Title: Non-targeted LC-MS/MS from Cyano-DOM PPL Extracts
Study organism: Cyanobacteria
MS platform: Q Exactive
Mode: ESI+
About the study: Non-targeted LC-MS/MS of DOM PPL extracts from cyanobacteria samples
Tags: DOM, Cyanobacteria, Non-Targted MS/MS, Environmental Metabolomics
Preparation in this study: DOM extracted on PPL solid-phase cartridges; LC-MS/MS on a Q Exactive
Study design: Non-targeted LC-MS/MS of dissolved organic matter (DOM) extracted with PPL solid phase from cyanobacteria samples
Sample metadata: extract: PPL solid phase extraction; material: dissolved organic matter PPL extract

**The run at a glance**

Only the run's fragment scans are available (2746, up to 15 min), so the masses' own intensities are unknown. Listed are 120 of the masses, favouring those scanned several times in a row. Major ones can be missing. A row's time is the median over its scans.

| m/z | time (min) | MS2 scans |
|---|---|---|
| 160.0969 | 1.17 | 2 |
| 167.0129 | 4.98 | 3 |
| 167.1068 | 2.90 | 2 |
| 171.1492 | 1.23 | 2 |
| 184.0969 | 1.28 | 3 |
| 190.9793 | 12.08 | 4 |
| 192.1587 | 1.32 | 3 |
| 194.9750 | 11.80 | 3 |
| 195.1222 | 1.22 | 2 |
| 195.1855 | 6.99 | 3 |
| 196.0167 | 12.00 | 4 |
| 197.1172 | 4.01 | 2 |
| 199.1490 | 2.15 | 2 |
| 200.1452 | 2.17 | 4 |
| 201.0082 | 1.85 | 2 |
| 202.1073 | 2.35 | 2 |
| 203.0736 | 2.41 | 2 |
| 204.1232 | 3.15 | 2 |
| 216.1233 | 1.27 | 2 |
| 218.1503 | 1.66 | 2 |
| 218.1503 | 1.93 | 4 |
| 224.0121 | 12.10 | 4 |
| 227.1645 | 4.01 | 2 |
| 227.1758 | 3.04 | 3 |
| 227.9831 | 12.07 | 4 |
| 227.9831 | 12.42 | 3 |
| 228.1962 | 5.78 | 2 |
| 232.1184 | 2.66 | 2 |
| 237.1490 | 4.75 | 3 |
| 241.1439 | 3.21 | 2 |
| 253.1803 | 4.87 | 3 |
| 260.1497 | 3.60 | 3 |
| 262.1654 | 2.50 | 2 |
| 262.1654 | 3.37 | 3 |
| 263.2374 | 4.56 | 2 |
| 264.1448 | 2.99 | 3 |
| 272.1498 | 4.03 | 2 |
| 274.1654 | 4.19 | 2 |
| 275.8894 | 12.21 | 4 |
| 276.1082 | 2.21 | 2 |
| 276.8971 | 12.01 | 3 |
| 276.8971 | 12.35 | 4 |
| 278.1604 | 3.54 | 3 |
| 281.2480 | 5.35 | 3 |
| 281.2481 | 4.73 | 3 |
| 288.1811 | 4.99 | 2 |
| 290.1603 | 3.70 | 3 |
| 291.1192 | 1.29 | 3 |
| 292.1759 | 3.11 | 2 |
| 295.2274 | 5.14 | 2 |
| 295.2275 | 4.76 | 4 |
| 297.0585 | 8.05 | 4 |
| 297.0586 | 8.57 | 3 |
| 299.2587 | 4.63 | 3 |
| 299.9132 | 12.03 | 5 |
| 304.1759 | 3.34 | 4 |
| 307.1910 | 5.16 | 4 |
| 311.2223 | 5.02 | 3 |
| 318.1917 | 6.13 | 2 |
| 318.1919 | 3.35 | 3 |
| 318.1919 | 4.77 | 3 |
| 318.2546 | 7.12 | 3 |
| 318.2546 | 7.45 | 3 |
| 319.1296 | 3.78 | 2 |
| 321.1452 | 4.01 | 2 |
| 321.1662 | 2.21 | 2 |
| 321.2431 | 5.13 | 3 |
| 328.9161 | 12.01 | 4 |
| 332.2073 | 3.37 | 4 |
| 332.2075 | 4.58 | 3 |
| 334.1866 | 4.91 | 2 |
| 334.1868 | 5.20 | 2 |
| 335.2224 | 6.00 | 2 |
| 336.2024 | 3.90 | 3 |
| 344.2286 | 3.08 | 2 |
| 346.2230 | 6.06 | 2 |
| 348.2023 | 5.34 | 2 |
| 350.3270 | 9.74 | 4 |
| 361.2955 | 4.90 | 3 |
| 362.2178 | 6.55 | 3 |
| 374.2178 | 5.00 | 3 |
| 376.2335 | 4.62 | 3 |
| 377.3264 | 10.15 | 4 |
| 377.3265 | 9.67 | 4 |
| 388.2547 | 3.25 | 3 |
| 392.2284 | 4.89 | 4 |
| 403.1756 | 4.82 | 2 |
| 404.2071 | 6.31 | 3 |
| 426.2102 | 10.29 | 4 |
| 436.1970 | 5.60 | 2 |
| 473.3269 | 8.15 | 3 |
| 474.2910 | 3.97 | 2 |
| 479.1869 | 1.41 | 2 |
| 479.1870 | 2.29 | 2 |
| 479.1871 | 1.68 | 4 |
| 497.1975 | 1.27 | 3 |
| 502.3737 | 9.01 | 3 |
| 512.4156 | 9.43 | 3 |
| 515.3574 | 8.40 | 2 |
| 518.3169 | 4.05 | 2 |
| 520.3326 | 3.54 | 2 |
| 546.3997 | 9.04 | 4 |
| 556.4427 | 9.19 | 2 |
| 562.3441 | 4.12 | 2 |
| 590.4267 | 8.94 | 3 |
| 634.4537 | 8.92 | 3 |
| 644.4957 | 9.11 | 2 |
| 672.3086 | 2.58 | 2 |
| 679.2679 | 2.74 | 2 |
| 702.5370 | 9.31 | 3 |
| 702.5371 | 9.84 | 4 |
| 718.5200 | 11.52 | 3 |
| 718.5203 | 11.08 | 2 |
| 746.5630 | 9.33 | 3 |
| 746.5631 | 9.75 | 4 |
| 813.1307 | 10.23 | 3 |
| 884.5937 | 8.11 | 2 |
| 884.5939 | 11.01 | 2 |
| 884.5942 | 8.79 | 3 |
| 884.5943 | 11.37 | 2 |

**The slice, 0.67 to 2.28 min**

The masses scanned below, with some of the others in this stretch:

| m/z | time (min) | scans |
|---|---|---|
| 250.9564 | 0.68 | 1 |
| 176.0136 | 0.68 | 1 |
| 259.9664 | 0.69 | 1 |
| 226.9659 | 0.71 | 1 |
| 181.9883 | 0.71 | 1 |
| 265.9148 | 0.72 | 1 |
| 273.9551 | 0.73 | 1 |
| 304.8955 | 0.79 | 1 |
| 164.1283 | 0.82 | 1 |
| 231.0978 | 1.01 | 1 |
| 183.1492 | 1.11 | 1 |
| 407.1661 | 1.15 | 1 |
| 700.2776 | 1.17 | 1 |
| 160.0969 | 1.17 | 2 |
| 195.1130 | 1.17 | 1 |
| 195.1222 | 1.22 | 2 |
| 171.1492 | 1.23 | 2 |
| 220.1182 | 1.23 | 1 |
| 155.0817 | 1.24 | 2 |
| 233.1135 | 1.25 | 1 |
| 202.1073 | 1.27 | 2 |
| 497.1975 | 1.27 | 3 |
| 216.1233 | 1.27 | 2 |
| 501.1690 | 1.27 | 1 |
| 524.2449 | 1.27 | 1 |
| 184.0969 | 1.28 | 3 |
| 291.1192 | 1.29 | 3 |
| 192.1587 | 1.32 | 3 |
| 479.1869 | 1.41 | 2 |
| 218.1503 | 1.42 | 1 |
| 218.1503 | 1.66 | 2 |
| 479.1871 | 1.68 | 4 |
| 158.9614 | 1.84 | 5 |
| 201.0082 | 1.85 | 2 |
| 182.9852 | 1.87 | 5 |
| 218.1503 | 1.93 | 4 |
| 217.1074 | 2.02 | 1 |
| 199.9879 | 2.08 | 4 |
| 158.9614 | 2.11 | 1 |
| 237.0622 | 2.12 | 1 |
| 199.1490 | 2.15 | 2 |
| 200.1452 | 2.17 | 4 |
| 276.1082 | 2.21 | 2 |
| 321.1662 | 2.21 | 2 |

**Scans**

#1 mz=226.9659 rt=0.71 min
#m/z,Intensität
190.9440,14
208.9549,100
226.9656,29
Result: [M+Na]+ of C3H8O6S2, probably Eprodisate, O=S(=O)(O)CCCS(=O)(=O)O. Confidence 0.75.
Ranked candidates for C3H8O6S2 [M+Na]+: 0.75 Eprodisate, O=S(=O)(O)CCCS(=O)(=O)O | 0.25 other

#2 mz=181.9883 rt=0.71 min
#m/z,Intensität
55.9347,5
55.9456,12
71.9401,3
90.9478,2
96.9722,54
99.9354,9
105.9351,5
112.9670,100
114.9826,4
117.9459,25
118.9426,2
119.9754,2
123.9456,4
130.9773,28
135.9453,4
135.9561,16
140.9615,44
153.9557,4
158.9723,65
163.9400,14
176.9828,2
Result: Likely inorganic or metal-containing ion. Confidence 0.80.

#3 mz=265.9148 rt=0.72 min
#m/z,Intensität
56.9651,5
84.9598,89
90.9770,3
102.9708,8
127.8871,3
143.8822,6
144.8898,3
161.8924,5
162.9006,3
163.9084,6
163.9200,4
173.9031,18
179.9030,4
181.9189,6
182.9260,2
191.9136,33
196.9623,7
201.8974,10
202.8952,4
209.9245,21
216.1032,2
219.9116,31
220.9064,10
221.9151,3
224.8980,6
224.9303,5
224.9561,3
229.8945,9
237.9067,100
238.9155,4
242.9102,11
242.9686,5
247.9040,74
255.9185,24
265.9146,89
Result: Likely inorganic or metal-containing ion. Confidence 0.65.

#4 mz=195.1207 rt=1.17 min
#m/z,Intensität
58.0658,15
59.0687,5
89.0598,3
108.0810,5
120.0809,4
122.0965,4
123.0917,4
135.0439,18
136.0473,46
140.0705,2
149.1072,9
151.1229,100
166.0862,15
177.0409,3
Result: The ion is C11H16NO2+. The selected precursor is its M+1 isotope peak.

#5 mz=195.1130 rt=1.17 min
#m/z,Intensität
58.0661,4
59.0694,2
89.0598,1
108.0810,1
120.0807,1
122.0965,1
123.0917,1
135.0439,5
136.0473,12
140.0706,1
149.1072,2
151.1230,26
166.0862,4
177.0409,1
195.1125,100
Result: Best ion formula, uncertain: C10H15N2O2+. This scan alone may not settle the call. Confidence 0.83.

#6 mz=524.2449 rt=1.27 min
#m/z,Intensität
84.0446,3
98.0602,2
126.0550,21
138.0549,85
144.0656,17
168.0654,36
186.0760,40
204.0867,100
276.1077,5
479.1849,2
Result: Tentative formulas, best first: C33H34NO5+ 0.51. Fragments with one fitting formula: 144.0656 C6H10NO3+, 126.0550 C6H8NO2+.

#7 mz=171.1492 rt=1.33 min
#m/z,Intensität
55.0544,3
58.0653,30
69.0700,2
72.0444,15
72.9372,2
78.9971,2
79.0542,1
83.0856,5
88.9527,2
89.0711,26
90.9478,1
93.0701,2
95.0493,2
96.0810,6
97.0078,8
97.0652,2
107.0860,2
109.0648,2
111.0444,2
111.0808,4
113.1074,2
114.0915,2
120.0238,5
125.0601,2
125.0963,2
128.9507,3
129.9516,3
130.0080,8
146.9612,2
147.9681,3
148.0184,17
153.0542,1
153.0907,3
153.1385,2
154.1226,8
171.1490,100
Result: Fragments: 89.0711 C3H9N2O+, 72.0444 C3H6NO+, 58.0653 C3H8N+. Ion C9H19N2O+, likely [M+H]+ of C9H18N2O; structure open. Confidence 0.83.
Ranked candidates for C9H18N2O [M+H]+: 0.10 CC1(C)CC(=NO)CC(C)(C)N1 | 0.90 other

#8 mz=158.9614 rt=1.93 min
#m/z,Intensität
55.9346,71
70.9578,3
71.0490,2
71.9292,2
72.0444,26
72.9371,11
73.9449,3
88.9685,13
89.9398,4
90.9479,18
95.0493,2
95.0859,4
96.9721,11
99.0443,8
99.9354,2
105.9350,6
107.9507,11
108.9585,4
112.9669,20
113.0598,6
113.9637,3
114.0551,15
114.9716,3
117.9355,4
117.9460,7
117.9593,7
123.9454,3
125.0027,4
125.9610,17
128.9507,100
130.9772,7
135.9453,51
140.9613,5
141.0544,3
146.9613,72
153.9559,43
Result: Likely salt cluster ion. Confidence 0.80.

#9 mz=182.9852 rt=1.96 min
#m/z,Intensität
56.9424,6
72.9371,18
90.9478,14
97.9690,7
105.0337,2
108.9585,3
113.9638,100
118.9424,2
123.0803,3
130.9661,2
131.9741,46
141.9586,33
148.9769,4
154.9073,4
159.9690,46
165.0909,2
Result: Likely inorganic or metal-containing ion. Confidence 0.80.

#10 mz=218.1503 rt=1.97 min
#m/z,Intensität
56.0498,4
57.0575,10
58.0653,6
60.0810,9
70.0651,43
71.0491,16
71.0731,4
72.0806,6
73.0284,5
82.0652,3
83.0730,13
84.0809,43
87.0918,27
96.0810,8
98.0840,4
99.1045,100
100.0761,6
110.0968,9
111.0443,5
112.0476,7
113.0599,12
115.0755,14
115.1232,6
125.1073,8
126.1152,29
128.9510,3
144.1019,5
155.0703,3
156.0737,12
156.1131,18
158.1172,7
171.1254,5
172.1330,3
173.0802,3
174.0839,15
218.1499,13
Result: Best ion formula, uncertain: C9H20N3O3+. Confidence 0.55.

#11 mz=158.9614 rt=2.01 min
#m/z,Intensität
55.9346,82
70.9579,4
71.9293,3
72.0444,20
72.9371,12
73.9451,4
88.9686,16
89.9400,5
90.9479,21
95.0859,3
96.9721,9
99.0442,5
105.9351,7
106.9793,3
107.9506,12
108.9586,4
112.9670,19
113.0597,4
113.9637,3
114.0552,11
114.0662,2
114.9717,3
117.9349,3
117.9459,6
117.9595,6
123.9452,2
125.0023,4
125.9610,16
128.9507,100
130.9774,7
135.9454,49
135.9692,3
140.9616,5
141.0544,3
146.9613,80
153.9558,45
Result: Likely salt cluster ion. Confidence 0.80.

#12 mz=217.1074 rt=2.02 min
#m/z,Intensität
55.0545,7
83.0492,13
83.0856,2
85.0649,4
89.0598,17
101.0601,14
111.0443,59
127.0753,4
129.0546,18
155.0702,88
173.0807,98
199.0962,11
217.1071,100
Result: [M+H]+ of C10H16O5; a weak lead is Lactone G (AA-DEG), O=C1CCCCC(=O)OCCOCCO1 or something close to it. Confidence 0.62.
Ranked candidates for C10H16O5 [M+H]+: 0.31 Lactone G (AA-DEG), O=C1CCCCC(=O)OCCOCCO1 | 0.69 other

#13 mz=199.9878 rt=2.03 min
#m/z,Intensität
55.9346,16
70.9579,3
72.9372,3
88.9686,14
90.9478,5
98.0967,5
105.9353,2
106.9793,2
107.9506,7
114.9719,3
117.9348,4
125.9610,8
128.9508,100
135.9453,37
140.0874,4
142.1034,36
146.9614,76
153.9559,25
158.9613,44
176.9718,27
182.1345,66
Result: Likely inorganic or metal-containing ion. Confidence 0.80.

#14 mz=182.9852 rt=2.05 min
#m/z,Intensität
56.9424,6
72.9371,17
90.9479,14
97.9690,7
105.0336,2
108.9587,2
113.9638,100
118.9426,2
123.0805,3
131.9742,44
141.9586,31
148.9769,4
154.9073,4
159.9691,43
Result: Likely inorganic or metal-containing ion. Confidence 0.80.

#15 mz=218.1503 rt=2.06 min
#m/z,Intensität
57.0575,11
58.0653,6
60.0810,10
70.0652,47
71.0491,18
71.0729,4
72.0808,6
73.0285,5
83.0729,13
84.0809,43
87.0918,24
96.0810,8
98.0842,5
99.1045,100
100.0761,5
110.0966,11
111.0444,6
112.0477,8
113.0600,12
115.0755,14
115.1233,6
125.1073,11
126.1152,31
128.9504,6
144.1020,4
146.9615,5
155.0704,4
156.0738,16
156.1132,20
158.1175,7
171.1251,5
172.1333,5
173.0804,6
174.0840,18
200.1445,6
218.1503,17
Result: Fragments: 84.0809 C5H10N+, 70.0652 C4H8N+. Best ion formula, uncertain: C9H20N3O3+. Confidence 0.55.

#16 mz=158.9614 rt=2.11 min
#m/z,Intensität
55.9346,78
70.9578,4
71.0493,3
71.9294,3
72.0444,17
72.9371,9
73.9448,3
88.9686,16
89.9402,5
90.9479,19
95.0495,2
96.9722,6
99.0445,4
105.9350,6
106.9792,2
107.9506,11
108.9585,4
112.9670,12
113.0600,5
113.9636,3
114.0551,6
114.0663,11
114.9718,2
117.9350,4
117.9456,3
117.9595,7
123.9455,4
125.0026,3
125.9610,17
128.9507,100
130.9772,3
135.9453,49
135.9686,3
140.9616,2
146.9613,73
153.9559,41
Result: Likely salt cluster ion. Confidence 0.80.

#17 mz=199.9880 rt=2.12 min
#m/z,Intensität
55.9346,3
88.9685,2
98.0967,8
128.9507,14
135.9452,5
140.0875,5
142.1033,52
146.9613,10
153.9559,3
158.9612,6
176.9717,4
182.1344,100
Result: Likely inorganic or metal-containing ion. Confidence 0.80.

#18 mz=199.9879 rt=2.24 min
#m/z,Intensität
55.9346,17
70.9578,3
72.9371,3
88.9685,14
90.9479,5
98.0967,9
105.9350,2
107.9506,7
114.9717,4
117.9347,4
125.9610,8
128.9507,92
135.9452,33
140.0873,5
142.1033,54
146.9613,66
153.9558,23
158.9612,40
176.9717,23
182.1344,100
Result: Likely inorganic or metal-containing ion. Confidence 0.80.

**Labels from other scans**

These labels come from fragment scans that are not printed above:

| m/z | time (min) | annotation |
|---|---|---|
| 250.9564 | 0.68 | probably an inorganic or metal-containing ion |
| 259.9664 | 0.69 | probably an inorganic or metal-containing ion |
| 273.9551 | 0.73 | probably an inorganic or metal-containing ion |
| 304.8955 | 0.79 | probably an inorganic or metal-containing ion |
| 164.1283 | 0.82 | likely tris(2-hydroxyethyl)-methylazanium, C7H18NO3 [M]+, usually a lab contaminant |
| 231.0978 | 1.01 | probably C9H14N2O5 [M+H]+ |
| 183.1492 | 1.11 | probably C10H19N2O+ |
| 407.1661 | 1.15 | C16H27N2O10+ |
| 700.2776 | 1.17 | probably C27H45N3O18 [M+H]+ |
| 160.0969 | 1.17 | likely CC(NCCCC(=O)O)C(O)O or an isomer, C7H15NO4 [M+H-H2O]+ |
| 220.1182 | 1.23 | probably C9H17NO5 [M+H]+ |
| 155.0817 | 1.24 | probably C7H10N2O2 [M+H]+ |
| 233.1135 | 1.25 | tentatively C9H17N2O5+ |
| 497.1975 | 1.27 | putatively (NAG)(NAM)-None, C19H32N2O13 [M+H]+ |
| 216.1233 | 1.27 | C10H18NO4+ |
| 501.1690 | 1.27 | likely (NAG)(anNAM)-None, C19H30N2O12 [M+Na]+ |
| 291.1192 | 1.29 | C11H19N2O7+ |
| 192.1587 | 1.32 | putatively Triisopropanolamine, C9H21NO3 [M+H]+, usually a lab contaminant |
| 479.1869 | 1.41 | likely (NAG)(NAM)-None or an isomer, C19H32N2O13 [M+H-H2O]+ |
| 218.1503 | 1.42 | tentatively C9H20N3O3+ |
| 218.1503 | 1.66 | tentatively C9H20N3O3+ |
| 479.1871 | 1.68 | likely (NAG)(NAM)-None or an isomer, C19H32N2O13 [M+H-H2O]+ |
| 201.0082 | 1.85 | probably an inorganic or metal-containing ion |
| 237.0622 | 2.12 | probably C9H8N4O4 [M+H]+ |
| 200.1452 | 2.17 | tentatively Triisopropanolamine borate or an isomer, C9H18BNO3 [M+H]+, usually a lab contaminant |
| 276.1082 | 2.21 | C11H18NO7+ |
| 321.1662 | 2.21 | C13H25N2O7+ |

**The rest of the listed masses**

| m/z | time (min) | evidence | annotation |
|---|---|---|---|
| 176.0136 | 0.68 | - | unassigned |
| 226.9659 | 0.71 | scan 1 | likely Eprodisate, C3H8O6S2 [M+Na]+ |
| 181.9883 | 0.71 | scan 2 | probably an inorganic or metal-containing ion |
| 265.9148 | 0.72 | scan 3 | probably an inorganic or metal-containing ion |
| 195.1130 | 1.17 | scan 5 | tentatively C10H15N2O2+ |
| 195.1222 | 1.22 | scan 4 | perhaps an isotope peak of C11H16NO2+ |
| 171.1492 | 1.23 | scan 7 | probably C9H18N2O [M+H]+ |
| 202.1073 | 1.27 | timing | probably [M+H-H2O]+ of the molecule that gives 220.1182 (C9H17NO5) |
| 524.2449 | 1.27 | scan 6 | unassigned |
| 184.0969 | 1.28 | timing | probably [M+H-2H2O]+ of the molecule that gives 220.1182 (C9H17NO5) |
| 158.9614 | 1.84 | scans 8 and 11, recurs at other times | probably a salt cluster ion (perhaps background, or a peak's tail) |
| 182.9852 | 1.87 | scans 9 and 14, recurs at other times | probably an inorganic or metal-containing ion (perhaps background, or a peak's tail) |
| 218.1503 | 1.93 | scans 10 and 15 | tentatively C9H20N3O3+ |
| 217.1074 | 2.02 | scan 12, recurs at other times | tentatively Lactone G (AA-DEG) or an isomer, C10H16O5 [M+H]+, usually a lab contaminant (perhaps background, or a peak's tail) |
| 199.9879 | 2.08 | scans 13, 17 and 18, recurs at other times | probably an inorganic or metal-containing ion (perhaps background, or a peak's tail) |
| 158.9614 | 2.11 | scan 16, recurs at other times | probably a salt cluster ion (perhaps background, or a peak's tail) |
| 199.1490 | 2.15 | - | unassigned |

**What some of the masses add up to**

- At 1.23 min, 3 masses probably come from one molecule, C9H17NO5: 220.1182 [M+H]+, 202.1073 [M+H-H2O]+ and 184.0969 [M+H-2H2O]+.